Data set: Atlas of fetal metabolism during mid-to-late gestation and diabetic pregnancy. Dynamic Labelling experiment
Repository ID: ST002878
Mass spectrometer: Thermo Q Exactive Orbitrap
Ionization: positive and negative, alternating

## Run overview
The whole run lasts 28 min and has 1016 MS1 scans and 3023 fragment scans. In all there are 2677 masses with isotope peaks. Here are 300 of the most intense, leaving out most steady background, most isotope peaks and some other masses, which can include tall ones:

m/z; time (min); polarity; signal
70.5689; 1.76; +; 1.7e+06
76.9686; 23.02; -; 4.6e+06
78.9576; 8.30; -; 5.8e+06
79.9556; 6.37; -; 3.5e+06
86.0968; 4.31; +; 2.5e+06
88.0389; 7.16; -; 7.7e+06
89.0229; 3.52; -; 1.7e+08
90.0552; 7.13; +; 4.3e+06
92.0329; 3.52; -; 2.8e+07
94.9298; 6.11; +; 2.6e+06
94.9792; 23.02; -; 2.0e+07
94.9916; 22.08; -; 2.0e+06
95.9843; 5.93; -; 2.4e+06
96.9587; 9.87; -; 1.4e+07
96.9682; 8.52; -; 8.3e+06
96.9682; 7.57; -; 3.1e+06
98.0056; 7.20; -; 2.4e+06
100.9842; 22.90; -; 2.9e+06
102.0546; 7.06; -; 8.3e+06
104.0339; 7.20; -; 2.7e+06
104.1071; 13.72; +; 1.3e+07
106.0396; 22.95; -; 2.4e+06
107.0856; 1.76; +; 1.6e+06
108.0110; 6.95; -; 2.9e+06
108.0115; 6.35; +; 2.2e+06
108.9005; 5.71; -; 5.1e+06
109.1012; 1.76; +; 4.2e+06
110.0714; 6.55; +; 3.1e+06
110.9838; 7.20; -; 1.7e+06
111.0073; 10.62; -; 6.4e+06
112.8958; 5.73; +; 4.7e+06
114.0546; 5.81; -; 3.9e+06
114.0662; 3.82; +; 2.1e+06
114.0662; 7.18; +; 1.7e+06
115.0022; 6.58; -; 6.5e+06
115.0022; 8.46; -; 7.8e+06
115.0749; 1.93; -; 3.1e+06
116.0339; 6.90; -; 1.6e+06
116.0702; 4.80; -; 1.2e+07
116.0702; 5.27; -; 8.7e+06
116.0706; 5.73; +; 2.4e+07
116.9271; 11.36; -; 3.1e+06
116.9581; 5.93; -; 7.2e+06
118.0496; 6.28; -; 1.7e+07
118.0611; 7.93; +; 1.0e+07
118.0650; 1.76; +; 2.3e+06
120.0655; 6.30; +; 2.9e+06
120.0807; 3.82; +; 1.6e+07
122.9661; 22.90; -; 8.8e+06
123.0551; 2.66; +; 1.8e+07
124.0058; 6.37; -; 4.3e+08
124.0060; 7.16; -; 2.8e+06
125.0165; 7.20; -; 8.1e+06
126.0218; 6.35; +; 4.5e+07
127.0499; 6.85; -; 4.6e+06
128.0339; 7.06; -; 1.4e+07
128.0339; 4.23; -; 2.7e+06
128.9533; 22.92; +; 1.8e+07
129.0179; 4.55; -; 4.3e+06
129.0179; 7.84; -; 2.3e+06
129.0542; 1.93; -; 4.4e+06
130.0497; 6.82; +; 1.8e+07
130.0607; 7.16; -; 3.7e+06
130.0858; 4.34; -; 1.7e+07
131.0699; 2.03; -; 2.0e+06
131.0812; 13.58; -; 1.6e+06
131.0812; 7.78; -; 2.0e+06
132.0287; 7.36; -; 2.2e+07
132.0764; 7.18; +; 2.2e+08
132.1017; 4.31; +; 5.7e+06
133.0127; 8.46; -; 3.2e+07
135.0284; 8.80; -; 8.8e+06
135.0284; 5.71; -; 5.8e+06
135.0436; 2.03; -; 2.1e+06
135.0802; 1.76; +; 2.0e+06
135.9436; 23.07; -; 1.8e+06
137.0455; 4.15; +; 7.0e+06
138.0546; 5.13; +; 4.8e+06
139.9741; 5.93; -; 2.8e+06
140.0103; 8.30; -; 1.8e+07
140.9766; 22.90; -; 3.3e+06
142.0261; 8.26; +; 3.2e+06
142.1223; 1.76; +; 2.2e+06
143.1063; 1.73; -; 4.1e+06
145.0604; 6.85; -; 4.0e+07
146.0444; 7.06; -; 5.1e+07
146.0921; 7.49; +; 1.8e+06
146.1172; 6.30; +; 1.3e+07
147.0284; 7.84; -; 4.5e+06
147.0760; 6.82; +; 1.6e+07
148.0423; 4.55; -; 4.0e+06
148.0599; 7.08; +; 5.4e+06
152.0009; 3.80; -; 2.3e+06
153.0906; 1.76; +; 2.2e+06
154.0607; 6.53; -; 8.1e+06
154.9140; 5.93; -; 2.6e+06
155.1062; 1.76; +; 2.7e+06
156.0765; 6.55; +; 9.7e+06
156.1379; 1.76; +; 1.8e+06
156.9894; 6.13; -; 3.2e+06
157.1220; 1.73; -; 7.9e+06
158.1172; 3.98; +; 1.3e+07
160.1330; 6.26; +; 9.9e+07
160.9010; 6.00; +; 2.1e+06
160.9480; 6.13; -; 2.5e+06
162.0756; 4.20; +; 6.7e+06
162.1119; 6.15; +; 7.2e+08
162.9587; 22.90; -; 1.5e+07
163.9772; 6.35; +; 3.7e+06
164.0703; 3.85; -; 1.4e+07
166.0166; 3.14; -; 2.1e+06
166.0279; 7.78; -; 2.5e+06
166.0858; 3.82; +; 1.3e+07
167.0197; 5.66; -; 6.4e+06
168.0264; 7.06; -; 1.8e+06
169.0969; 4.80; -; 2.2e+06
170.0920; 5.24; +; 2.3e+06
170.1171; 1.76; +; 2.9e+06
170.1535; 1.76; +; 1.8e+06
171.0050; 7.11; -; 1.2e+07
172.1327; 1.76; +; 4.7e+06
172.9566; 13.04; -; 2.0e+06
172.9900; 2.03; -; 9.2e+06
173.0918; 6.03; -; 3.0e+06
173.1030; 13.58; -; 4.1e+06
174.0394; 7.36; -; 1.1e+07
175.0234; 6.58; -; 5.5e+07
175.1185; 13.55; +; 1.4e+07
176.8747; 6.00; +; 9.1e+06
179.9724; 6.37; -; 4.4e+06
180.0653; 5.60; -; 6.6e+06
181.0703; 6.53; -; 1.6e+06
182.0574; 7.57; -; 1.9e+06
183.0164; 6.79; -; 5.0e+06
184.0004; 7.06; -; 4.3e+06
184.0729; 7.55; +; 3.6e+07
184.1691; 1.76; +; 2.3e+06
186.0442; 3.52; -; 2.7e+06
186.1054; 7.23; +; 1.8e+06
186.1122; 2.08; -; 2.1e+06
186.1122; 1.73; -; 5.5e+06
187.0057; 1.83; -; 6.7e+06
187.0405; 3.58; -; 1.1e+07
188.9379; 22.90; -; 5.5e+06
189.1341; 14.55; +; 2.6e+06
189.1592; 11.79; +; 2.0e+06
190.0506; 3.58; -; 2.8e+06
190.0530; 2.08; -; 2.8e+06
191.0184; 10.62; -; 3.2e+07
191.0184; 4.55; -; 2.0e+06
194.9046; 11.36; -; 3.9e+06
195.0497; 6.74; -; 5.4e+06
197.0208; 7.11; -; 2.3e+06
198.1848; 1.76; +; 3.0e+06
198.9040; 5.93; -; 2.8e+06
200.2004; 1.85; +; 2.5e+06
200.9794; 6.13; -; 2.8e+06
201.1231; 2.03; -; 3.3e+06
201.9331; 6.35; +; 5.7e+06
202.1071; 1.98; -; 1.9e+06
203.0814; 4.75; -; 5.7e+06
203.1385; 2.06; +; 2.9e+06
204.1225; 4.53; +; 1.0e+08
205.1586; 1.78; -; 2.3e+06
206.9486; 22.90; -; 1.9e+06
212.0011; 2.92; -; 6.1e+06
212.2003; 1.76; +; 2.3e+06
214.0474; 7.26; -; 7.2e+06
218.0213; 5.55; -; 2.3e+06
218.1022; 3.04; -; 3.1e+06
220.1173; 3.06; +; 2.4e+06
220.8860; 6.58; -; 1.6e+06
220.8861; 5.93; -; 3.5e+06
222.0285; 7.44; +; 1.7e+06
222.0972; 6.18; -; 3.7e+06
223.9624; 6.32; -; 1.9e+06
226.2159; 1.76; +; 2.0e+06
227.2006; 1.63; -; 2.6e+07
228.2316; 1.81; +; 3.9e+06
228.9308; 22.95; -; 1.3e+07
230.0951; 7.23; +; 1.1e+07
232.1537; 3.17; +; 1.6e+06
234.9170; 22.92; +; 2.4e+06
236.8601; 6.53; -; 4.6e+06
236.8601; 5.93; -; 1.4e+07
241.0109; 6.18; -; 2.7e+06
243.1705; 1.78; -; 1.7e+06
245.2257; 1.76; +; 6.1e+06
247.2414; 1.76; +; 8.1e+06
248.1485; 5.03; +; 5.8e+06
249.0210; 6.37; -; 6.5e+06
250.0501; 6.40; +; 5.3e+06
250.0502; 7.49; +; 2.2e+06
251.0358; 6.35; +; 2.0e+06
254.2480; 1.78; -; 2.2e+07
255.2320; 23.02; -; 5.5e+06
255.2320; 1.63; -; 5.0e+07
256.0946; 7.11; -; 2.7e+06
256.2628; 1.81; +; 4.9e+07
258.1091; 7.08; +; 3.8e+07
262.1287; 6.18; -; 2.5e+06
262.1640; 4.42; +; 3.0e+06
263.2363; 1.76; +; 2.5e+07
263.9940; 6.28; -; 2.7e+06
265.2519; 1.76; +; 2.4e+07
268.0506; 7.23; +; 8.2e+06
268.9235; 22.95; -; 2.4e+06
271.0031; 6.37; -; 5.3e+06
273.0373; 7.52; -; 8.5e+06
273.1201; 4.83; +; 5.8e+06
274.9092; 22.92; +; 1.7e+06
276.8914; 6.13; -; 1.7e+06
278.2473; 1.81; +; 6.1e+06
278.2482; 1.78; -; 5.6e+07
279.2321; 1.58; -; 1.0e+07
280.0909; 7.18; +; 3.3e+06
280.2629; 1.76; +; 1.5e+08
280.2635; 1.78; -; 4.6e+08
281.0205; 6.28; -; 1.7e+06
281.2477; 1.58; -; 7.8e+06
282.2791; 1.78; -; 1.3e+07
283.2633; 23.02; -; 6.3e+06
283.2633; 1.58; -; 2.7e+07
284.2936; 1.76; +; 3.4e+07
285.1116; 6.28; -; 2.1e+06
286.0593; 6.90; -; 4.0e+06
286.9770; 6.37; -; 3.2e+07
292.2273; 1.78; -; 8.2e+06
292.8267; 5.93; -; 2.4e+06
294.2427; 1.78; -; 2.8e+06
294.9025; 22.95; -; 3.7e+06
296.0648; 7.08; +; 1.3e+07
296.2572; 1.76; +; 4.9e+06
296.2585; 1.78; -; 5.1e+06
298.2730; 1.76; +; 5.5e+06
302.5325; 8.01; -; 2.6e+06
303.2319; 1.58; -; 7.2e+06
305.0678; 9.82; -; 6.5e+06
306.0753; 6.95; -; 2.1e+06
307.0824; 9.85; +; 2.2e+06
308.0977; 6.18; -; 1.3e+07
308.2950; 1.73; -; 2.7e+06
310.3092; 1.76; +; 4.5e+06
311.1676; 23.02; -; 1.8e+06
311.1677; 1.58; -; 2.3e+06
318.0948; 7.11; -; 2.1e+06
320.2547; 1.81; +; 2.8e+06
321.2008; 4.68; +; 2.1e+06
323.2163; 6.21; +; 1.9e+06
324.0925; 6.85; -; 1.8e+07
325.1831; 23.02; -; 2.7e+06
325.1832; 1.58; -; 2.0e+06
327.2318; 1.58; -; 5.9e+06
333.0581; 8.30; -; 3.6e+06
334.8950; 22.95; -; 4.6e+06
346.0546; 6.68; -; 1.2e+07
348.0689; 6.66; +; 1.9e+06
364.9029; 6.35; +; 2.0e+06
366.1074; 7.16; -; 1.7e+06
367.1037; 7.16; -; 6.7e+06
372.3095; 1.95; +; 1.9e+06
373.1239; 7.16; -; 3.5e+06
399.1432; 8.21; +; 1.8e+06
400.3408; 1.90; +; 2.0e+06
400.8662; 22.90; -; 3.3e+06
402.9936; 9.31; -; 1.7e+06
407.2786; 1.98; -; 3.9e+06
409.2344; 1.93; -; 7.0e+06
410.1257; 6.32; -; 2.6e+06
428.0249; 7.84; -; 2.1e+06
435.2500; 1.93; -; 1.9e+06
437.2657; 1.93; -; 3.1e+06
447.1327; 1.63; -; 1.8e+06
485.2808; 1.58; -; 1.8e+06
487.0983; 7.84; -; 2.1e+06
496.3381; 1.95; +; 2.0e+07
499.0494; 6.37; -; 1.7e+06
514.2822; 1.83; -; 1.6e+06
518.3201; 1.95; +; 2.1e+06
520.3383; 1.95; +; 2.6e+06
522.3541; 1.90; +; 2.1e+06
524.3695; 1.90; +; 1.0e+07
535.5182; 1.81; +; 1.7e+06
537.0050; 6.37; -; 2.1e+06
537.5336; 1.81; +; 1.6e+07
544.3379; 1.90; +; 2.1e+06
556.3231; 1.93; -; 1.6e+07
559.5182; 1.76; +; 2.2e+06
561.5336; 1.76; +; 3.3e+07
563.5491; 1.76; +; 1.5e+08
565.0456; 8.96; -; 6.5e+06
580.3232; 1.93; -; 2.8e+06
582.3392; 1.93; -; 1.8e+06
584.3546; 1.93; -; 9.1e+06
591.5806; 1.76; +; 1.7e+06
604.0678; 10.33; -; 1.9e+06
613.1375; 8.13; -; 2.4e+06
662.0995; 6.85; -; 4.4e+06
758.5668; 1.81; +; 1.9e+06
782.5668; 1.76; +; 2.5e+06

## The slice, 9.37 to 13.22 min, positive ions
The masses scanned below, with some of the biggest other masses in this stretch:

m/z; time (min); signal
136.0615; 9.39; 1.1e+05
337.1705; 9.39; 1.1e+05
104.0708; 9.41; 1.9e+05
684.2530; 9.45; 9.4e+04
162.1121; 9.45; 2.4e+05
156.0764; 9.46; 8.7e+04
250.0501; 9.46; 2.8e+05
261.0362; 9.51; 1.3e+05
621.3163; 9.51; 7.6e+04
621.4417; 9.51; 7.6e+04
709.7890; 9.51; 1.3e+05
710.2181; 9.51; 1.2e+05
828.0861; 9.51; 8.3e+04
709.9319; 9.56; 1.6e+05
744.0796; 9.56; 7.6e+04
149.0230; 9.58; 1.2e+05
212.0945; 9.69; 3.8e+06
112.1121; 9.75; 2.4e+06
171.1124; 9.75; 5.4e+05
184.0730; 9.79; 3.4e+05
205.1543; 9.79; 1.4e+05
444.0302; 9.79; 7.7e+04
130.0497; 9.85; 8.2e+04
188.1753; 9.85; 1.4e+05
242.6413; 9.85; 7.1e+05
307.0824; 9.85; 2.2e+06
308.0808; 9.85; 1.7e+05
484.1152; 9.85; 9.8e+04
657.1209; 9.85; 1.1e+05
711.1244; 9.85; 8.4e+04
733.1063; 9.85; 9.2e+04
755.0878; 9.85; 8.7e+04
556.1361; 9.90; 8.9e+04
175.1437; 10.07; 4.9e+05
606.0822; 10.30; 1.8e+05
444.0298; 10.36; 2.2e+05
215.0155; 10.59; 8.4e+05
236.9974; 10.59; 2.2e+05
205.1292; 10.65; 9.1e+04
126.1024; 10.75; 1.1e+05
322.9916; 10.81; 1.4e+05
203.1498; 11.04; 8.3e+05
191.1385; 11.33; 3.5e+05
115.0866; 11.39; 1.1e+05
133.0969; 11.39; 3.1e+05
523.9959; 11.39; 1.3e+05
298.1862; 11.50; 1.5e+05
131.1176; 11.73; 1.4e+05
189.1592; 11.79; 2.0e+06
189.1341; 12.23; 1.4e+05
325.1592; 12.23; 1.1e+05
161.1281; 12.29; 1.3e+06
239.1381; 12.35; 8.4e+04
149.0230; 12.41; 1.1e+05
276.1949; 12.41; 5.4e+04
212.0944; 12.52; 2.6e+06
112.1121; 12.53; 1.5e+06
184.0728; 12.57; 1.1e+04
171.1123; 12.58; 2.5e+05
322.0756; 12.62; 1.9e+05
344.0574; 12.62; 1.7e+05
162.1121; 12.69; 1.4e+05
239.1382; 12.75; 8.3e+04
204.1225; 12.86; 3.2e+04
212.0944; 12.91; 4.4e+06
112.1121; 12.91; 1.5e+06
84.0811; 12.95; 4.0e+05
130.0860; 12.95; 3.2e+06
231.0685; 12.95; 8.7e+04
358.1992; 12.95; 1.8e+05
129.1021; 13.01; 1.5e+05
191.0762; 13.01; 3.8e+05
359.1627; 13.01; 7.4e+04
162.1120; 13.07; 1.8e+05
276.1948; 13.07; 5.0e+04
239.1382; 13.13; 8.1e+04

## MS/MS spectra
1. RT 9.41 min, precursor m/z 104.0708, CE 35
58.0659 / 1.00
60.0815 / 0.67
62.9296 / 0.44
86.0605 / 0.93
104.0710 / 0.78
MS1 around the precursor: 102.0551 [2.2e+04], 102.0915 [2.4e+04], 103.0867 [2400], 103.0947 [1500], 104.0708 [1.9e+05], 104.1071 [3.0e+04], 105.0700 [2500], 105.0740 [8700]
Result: Ion C4H10NO2+, likely [M+H]+ of C4H9NO2; structure open. Likely class: Carboxylic acids and derivatives.
Peak assignments:
- m/z 58.0659 C3H8N+ (CH2O2 lost)
- m/z 60.0815 C3H10N+ (CO2 lost)
- m/z 86.0605 C4H8NO+ (H2O lost)
- m/z 104.0710 C4H10NO2+ precursor
Structure candidates for C4H9NO2 [M+H]+, most likely first:
- 3-aminoisobutanoic acid, CC(CN)C(=O)O: 0.24
- not listed: 0.76

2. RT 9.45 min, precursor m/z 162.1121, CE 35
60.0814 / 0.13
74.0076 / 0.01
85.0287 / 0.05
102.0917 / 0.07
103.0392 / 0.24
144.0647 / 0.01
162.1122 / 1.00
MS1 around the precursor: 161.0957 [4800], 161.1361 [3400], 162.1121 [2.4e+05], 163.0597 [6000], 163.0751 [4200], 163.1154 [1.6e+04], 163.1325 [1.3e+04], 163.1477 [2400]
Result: Ion formula C7H16NO3+; adduct and structure open.
Peak assignments:
- m/z 60.0814 C3H10N+
- m/z 85.0287 C4H5O2+
- m/z 102.0917 C5H12NO+ (C2H4O2 lost)
- m/z 103.0392 C4H7O3+ (C3H9N lost)
- m/z 162.1122 C7H16NO3+ precursor

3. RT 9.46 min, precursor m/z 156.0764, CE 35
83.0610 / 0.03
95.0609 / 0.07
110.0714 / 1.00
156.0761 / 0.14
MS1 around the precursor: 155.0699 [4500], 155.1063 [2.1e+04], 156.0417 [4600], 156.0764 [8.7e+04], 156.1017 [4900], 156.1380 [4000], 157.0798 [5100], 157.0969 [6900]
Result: [M+H]+ of C6H9N3O2: histidine, NC(Cc1c[nH]cn1)C(=O)O. Likely class: Carboxylic acids and derivatives.
Peak assignments:
- m/z 95.0609 C5H7N2+ (CH3NO2 lost)
- m/z 110.0714 C5H8N3+ histidine immonium
- m/z 156.0761 C6H10N3O2+ precursor
Structure candidates for C6H9N3O2 [M+H]+, most likely first:
- histidine, NC(Cc1c[nH]cn1)C(=O)O: 0.91
- not listed: 0.09

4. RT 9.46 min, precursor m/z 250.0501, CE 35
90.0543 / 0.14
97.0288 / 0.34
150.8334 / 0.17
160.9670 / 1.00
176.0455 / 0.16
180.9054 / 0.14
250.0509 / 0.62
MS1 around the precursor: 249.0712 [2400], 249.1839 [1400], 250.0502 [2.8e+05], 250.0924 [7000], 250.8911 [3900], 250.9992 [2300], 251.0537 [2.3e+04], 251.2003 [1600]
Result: Ion formula C7H17KNO4S+; adduct and structure open. Another ion of the same compound would help confirm this.
Peak assignments:
- m/z 90.0543 C3H8NO2+
- m/z 97.0288 C5H5O2+
- m/z 160.9670 C3H6KO3S+ (C4H11NO lost)
- m/z 250.0509 C7H17KNO4S+ precursor

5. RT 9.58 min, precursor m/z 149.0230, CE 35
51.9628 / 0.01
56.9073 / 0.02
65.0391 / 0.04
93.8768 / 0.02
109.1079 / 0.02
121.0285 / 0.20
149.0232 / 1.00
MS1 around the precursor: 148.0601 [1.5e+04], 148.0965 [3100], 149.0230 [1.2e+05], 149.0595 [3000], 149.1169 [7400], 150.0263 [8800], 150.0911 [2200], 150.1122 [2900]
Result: Ion formula C8H5O3+; adduct and structure open.
Peak assignments:
- m/z 65.0391 C5H5+ (C3O3 lost)
- m/z 121.0285 C7H5O2+ (CO lost)
- m/z 149.0232 C8H5O3+ precursor

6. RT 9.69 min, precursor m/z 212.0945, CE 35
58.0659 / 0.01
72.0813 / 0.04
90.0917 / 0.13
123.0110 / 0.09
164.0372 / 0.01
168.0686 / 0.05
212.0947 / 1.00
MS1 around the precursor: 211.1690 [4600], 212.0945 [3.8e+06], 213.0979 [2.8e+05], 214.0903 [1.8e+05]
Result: Ion formula C7H18NO4S+; adduct and structure open. Likely class: Organic sulfonic acids and derivatives.
Peak assignments:
- m/z 58.0659 C3H8N+
- m/z 72.0813 C4H10N+
- m/z 90.0917 C4H12NO+
- m/z 123.0110 C3H7O3S+ (C4H11NO lost)
- m/z 164.0372 C5H10NO3S+
- m/z 168.0686 C5H14NO3S+ (C2H4O lost)
- m/z 212.0947 C7H18NO4S+ precursor

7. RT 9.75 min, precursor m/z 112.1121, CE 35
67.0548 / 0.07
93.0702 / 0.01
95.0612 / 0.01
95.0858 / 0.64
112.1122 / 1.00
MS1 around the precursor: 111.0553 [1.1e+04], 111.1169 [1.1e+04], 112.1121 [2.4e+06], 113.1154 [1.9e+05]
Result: Ion formula C7H14N+; adduct and structure open.
Peak assignments:
- m/z 67.0548 C5H7+ (C2H7N lost)
- m/z 95.0858 C7H11+ (NH3 lost)
- m/z 112.1122 C7H14N+ precursor

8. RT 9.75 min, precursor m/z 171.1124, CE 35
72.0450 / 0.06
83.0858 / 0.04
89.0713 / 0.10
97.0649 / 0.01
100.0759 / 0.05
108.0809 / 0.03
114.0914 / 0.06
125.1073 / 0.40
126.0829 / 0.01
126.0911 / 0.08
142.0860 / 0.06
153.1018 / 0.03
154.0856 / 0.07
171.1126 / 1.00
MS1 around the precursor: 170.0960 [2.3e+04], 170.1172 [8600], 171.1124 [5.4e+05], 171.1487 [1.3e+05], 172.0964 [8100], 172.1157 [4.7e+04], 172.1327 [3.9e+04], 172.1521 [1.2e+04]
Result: Ion formula C8H15N2O2+; adduct and structure open.
Peak assignments:
- m/z 72.0450 C3H6NO+ (C5H9NO lost)
- m/z 83.0858 C6H11+ (C2H4N2O2 lost)
- m/z 89.0713 C3H9N2O+ (C5H6O lost)
- m/z 100.0759 C5H10NO+ (C3H5NO lost)
- m/z 108.0809 C7H10N+ (CH5NO2 lost)
- m/z 114.0914 C6H12NO+ (C2H3NO lost)
- m/z 125.1073 C7H13N2+ (CH2O2 lost)
- m/z 126.0911 C7H12NO+ (CH3NO lost)
- m/z 142.0860 C7H12NO2+ (CH3N lost)
- m/z 153.1018 C8H13N2O+ (H2O lost)
- m/z 154.0856 C8H12NO2+ (NH3 lost)
- m/z 171.1126 C8H15N2O2+ precursor

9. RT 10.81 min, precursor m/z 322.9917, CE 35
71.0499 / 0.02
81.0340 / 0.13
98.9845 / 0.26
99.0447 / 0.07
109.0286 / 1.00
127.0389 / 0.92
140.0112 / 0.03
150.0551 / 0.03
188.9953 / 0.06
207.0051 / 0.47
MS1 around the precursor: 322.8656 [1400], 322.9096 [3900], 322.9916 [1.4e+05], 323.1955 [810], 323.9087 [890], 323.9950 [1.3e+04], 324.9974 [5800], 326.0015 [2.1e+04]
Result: Ion formula C6H13O11P2+; adduct and structure open. Likely class: Organooxygen compounds.
Peak assignments:
- m/z 81.0340 C5H5O+
- m/z 98.9845 H4O4P+
- m/z 99.0447 C5H7O2+
- m/z 109.0286 C6H5O2+
- m/z 127.0389 C6H7O3+

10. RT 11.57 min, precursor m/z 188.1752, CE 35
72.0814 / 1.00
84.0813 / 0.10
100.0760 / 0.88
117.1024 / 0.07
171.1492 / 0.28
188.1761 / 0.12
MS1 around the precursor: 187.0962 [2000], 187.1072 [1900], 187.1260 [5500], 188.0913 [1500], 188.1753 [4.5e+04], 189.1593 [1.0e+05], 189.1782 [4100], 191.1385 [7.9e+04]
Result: N1-Acetylspermidine, C9H21N3O, [M+H]+, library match (level 2). SMILES CC(=O)NCCCNCCCCN. Belongs to Organic acids and derivatives > Carboximidic acids and derivatives.
Peak assignments:
- m/z 72.0814 C4H10N+
- m/z 84.0813 C5H10N+
- m/z 100.0760 C5H10NO+ (C4H12N2 lost)
- m/z 117.1024 C5H13N2O+ (C4H9N lost)
- m/z 171.1492 C9H19N2O+ (NH3 lost)
- m/z 188.1761 C9H22N3O+ precursor

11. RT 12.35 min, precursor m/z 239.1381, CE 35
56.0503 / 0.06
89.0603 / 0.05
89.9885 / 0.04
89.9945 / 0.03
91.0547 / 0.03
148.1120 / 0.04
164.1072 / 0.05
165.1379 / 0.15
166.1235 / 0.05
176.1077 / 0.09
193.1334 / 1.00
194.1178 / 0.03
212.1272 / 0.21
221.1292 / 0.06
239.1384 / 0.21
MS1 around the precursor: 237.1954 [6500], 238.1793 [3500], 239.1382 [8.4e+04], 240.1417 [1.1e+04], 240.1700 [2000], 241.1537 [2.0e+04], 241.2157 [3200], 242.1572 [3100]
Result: Ion formula C12H19N2O3+; adduct and structure open. Likely class: Carboxylic acids and derivatives.
Peak assignments:
- m/z 56.0503 C3H6N+
- m/z 164.1072 C10H14NO+ (C2H5NO2 lost)
- m/z 165.1379 C10H17N2+ (C2H2O3 lost)
- m/z 166.1235 C10H16NO+ (C2H3NO2 lost)
- m/z 176.1077 C11H14NO+ (CH5NO2 lost)
- m/z 193.1334 C11H17N2O+ (CH2O2 lost)
- m/z 212.1272 C11H18NO3+ (HCN lost)
- m/z 221.1292 C12H17N2O2+ (H2O lost)
- m/z 239.1384 C12H19N2O3+ precursor
Structure candidates for C12H18N2O3 [M+H]+, most likely first:
- O=C(O)C1C2CNCC(C2)C2CCCC(=O)N21: 0.04
- 2-amino-6-(2-formyl-5-methylpyrrol-1-yl)hexanoic acid, Cc1ccc(C=O)n1CCCCC(N)C(=O)O (in silico): 0.04
- O=C(O)C1CC2(CN1)CC1(CCCC1)NC2=O: 0.03
- not listed: 0.89

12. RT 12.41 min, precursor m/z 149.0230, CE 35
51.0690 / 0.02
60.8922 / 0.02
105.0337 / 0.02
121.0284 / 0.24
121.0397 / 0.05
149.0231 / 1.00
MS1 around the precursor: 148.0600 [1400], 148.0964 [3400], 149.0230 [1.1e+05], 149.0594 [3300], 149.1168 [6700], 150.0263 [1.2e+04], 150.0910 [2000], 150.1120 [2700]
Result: Ion formula C8H5O3+; adduct and structure open.
Peak assignments:
- m/z 105.0337 C7H5O+ (CO2 lost)
- m/z 121.0284 C7H5O2+ (CO lost)
- m/z 149.0231 C8H5O3+ precursor

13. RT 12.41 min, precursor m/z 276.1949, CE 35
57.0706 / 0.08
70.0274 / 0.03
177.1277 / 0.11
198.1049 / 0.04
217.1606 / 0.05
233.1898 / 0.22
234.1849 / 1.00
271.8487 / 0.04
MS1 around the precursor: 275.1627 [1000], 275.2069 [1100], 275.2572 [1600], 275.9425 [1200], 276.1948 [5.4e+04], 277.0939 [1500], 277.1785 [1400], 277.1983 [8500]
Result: Ion formula C17H26NO2+; adduct and structure open.
Peak assignments:
- m/z 57.0706 C4H9+
- m/z 177.1277 C12H17O+ (C5H9NO lost)
- m/z 233.1898 C16H25O+ (HNCO lost)
- m/z 234.1849 C15H24NO+ (C2H2O lost)

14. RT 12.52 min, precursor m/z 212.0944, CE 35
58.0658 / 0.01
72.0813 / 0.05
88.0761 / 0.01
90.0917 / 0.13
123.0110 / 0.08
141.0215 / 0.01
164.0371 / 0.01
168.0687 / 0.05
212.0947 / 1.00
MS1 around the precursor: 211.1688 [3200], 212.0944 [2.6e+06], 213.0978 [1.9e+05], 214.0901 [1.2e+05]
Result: Ion formula C7H18NO4S+; adduct and structure open. Likely class: Organic sulfonic acids and derivatives.
Peak assignments:
- m/z 58.0658 C3H8N+
- m/z 72.0813 C4H10N+
- m/z 88.0761 C4H10NO+
- m/z 90.0917 C4H12NO+
- m/z 123.0110 C3H7O3S+ (C4H11NO lost)
- m/z 141.0215 C3H9O4S+ (C4H9N lost)
- m/z 164.0371 C5H10NO3S+
- m/z 168.0687 C5H14NO3S+ (C2H4O lost)
- m/z 212.0947 C7H18NO4S+ precursor

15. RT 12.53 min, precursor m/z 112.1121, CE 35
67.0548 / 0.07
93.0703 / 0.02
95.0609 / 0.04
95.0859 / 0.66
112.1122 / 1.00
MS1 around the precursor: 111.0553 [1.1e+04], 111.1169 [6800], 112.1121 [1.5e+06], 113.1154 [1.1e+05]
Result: Ion formula C7H14N+; adduct and structure open.
Peak assignments:
- m/z 67.0548 C5H7+ (C2H7N lost)
- m/z 95.0859 C7H11+ (NH3 lost)
- m/z 112.1122 C7H14N+ precursor

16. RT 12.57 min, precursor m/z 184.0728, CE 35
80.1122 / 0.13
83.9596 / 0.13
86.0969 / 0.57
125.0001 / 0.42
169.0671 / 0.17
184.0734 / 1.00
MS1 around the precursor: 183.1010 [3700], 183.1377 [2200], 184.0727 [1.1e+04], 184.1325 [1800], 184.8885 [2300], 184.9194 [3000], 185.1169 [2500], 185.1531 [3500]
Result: Ion formula C5H15NO4P+; adduct and structure open. Likely class: Organic phosphoric acids and derivatives.
Peak assignments:
- m/z 86.0969 C5H12N+ (H3PO4 lost)
- m/z 125.0001 C2H6O4P+ (C3H9N lost)
- m/z 184.0734 C5H15NO4P+ precursor

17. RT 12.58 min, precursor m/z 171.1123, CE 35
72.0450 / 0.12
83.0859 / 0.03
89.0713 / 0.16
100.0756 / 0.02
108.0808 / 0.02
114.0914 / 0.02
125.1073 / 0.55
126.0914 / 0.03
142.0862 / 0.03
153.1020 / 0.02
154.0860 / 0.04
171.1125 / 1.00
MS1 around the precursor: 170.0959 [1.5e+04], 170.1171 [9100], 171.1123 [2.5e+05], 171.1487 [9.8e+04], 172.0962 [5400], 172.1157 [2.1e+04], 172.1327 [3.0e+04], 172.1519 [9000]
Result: Ion formula C8H15N2O2+; adduct and structure open.
Peak assignments:
- m/z 72.0450 C3H6NO+ (C5H9NO lost)
- m/z 83.0859 C6H11+ (C2H4N2O2 lost)
- m/z 89.0713 C3H9N2O+ (C5H6O lost)
- m/z 114.0914 C6H12NO+ (C2H3NO lost)
- m/z 125.1073 C7H13N2+ (CH2O2 lost)
- m/z 126.0914 C7H12NO+ (CH3NO lost)
- m/z 142.0862 C7H12NO2+ (CH3N lost)
- m/z 154.0860 C8H12NO2+ (NH3 lost)
- m/z 171.1125 C8H15N2O2+ precursor

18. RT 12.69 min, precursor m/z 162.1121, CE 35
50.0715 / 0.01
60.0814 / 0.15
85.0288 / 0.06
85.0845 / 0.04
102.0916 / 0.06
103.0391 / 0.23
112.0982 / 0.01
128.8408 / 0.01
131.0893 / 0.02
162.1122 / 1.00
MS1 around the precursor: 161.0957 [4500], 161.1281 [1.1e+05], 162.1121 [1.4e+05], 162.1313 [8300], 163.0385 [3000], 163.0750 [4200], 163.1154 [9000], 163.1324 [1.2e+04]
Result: Ion formula C7H16NO3+; adduct and structure open.
Peak assignments:
- m/z 60.0814 C3H10N+
- m/z 85.0288 C4H5O2+
- m/z 102.0916 C5H12NO+ (C2H4O2 lost)
- m/z 103.0391 C4H7O3+ (C3H9N lost)
- m/z 162.1122 C7H16NO3+ precursor

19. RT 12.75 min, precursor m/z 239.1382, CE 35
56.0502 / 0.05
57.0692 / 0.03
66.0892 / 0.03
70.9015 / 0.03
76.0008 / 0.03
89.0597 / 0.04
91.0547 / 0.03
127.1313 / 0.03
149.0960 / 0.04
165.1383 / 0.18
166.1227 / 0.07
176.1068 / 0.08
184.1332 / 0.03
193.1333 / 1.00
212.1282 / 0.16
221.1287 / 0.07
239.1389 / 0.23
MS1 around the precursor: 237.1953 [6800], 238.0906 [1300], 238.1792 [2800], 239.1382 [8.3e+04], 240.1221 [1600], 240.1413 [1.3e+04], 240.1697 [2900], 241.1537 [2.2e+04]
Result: Ion formula C12H19N2O3+; adduct and structure open. Likely class: Carboxylic acids and derivatives.
Peak assignments:
- m/z 56.0502 C3H6N+
- m/z 165.1383 C10H17N2+ (C2H2O3 lost)
- m/z 166.1227 C10H16NO+ (C2H3NO2 lost)
- m/z 176.1068 C11H14NO+ (CH5NO2 lost)
- m/z 193.1333 C11H17N2O+ (CH2O2 lost)
- m/z 212.1282 C11H18NO3+ (HCN lost)
- m/z 221.1287 C12H17N2O2+ (H2O lost)
- m/z 239.1389 C12H19N2O3+ precursor
Structure candidates for C12H18N2O3 [M+H]+, most likely first:
- O=C(O)C1C2CNCC(C2)C2CCCC(=O)N21: 0.04
- 2-amino-6-(2-formyl-5-methylpyrrol-1-yl)hexanoic acid, Cc1ccc(C=O)n1CCCCC(N)C(=O)O (in silico): 0.04
- O=C(O)C1CC2(CN1)CC1(CCCC1)NC2=O: 0.03
- not listed: 0.89

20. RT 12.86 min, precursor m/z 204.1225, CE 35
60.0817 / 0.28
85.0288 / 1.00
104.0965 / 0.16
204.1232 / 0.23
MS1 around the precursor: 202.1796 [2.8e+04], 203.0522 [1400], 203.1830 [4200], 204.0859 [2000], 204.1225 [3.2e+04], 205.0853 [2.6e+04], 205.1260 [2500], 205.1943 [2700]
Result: Ion formula C9H18NO4+; adduct and structure open.
Peak assignments:
- m/z 60.0817 C3H10N+
- m/z 85.0288 C4H5O2+
- m/z 204.1232 C9H18NO4+ precursor

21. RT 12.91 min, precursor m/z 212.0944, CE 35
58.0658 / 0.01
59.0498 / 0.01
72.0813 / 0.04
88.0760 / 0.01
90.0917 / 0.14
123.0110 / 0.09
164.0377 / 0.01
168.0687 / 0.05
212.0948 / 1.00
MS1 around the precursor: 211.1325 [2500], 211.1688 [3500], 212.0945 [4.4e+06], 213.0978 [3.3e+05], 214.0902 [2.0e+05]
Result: Ion formula C7H18NO4S+; adduct and structure open. Likely class: Organic sulfonic acids and derivatives.
Peak assignments:
- m/z 58.0658 C3H8N+
- m/z 59.0498 C3H7O+
- m/z 72.0813 C4H10N+
- m/z 90.0917 C4H12NO+
- m/z 123.0110 C3H7O3S+ (C4H11NO lost)
- m/z 164.0377 C5H10NO3S+
- m/z 168.0687 C5H14NO3S+ (C2H4O lost)
- m/z 212.0948 C7H18NO4S+ precursor

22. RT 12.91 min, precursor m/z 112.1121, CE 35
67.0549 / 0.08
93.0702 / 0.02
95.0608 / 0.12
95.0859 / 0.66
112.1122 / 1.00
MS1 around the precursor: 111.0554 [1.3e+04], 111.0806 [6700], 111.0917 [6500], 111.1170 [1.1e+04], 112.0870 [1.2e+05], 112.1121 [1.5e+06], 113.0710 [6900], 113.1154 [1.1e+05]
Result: Ion formula C7H14N+; adduct and structure open.
Peak assignments:
- m/z 67.0549 C5H7+ (C2H7N lost)
- m/z 95.0859 C7H11+ (NH3 lost)
- m/z 112.1122 C7H14N+ precursor

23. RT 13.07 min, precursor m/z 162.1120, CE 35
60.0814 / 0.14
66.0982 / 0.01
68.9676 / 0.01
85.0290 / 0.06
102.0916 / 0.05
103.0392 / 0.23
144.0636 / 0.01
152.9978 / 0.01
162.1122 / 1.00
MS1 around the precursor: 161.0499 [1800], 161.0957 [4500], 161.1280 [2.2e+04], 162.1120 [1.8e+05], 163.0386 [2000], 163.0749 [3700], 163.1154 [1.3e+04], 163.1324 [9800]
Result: Ion formula C7H16NO3+; adduct and structure open.
Peak assignments:
- m/z 60.0814 C3H10N+
- m/z 85.0290 C4H5O2+
- m/z 102.0916 C5H12NO+ (C2H4O2 lost)
- m/z 103.0392 C4H7O3+ (C3H9N lost)
- m/z 162.1122 C7H16NO3+ precursor

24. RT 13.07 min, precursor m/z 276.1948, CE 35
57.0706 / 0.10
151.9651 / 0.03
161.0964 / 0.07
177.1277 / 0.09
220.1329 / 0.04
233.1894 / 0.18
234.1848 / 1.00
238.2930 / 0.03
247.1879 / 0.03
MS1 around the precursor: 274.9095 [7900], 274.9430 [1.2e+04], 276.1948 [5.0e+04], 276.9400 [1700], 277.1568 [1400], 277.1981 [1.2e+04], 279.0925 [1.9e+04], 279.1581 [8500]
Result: Ion formula C17H26NO2+; adduct and structure open.
Peak assignments:
- m/z 57.0706 C4H9+
- m/z 161.0964 C11H13O+
- m/z 177.1277 C12H17O+ (C5H9NO lost)
- m/z 233.1894 C16H25O+ (HNCO lost)
- m/z 234.1848 C15H24NO+ (C2H2O lost)

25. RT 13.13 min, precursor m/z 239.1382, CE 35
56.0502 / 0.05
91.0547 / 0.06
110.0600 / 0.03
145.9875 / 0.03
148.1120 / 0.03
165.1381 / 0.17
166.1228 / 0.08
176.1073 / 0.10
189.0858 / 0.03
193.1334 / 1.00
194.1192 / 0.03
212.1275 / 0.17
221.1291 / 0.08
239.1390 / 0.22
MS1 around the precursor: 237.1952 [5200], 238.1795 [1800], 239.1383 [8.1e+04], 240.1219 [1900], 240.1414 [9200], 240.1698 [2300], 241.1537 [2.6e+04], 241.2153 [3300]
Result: Ion formula C12H19N2O3+; adduct and structure open. Likely class: Carboxylic acids and derivatives.
Peak assignments:
- m/z 56.0502 C3H6N+
- m/z 91.0547 C7H7+
- m/z 165.1381 C10H17N2+ (C2H2O3 lost)
- m/z 166.1228 C10H16NO+ (C2H3NO2 lost)
- m/z 176.1073 C11H14NO+ (CH5NO2 lost)
- m/z 193.1334 C11H17N2O+ (CH2O2 lost)
- m/z 212.1275 C11H18NO3+ (HCN lost)
- m/z 221.1291 C12H17N2O2+ (H2O lost)
- m/z 239.1390 C12H19N2O3+ precursor
Structure candidates for C12H18N2O3 [M+H]+, most likely first:
- O=C(O)C1C2CNCC(C2)C2CCCC(=O)N21: 0.04
- 2-amino-6-(2-formyl-5-methylpyrrol-1-yl)hexanoic acid, Cc1ccc(C=O)n1CCCCC(N)C(=O)O (in silico): 0.04
- O=C(O)C1CC2(CN1)CC1(CCCC1)NC2=O: 0.03
- not listed: 0.89

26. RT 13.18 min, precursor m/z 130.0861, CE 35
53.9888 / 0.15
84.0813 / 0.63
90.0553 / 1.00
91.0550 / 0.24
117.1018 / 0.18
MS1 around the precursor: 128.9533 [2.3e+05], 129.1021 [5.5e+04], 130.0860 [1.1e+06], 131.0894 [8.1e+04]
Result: Ion formula C6H12NO2+; adduct and structure open. Likely class: Carboxylic acids and derivatives.
Peak assignments:
- m/z 84.0813 C5H10N+ (CH2O2 lost)
- m/z 90.0553 C3H8NO2+ (C3H4 lost)
Structure candidates for C6H11NO2 [M+H]+, most likely first:
- 2-(prop-1-en-2-ylamino)propanoic acid, C=C(C)NC(C)C(=O)O: 0.19
- Pipecolic acid, O=C(O)C1CCCCN1: 0.03
- 2-(propan-2-ylideneamino)propanoic acid, CC(C)=NC(C)C(=O)O (in silico): 0.03
- not listed: 0.75

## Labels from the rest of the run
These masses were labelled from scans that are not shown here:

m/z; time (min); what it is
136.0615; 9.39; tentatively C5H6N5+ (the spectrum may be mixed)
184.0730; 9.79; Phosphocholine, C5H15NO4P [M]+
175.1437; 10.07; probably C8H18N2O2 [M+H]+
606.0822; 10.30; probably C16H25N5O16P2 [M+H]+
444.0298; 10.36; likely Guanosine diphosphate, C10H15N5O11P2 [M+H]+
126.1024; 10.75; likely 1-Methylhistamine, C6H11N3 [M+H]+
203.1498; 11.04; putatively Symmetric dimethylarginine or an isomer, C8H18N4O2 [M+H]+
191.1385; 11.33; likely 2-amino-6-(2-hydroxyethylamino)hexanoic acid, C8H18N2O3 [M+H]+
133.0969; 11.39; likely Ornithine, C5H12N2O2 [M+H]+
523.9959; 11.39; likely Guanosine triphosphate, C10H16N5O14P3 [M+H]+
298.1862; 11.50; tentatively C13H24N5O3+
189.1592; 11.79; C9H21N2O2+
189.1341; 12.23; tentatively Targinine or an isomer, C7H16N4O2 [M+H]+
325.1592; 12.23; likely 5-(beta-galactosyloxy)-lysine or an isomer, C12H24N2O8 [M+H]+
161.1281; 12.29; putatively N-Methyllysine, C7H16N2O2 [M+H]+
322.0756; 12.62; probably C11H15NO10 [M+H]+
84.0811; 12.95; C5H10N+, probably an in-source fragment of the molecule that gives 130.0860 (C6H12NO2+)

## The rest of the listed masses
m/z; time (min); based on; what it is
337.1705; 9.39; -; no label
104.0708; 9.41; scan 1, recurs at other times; probably C4H9NO2 [M+H]+ (perhaps background, or a peak's tail)
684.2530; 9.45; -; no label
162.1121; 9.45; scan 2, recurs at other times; C7H16NO3+ (perhaps background, or a peak's tail)
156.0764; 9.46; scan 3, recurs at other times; histidine, C6H9N3O2 [M+H]+ (perhaps background, or a peak's tail)
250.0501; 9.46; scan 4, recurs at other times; probably C7H17KNO4S+ (perhaps background, or a peak's tail)
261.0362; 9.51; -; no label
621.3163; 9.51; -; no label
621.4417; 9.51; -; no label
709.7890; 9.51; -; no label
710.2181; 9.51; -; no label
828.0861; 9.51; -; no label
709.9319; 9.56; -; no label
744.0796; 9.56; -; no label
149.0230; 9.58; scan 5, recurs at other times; C8H5O3+ (perhaps background, or a peak's tail)
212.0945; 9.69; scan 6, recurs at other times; C7H18NO4S+ (perhaps background, or a peak's tail)
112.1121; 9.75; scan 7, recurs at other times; C7H14N+ (perhaps background, or a peak's tail)
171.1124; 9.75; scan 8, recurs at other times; C8H15N2O2+ (perhaps background, or a peak's tail)
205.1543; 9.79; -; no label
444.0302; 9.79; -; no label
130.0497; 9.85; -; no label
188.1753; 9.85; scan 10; putatively N1-Acetylspermidine, C9H21N3O [M+H]+
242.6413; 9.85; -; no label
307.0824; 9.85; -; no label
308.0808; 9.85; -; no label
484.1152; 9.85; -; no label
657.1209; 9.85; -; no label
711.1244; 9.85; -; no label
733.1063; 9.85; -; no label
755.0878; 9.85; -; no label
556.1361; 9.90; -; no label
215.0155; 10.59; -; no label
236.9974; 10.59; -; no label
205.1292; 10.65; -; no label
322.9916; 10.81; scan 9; C6H13O11P2+
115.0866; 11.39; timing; probably [M+H-H2O]+ of the molecule that gives 133.0969 (likely Ornithine)
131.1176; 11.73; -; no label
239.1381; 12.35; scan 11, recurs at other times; C12H19N2O3+ (perhaps background, or a peak's tail)
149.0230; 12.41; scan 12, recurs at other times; C8H5O3+ (perhaps background, or a peak's tail)
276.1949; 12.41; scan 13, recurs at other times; C17H26NO2+ (perhaps background, or a peak's tail)
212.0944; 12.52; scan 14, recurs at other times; C7H18NO4S+ (perhaps background, or a peak's tail)
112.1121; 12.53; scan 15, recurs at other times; C7H14N+ (perhaps background, or a peak's tail)
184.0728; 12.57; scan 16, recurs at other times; C5H15NO4P+ (perhaps background, or a peak's tail)
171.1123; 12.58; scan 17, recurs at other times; C8H15N2O2+ (perhaps background, or a peak's tail)
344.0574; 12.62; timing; probably [M+Na]+ of the molecule that gives 322.0756 (C11H15NO10)
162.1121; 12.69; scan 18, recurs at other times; C7H16NO3+ (perhaps background, or a peak's tail)
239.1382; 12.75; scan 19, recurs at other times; C12H19N2O3+ (perhaps background, or a peak's tail)
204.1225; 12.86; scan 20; C9H18NO4+
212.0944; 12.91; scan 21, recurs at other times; C7H18NO4S+ (perhaps background, or a peak's tail)
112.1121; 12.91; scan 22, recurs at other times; C7H14N+ (perhaps background, or a peak's tail)
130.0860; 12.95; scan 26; C6H12NO2+
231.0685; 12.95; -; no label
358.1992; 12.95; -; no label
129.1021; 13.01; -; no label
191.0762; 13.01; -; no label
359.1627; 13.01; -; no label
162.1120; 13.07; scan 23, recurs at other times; C7H16NO3+ (perhaps background, or a peak's tail)
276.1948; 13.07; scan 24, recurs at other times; C17H26NO2+ (perhaps background, or a peak's tail)
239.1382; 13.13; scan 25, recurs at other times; C12H19N2O3+ (perhaps background, or a peak's tail)

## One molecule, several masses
- At 11.39 min, 2 masses probably come from one molecule, likely Ornithine (C5H12N2O2): 133.0969 [M+H]+ and 115.0866 [M+H-H2O]+.
- At 12.62 min, 2 masses probably come from one molecule, C11H15NO10: 322.0756 [M+H]+ and 344.0574 [M+Na]+.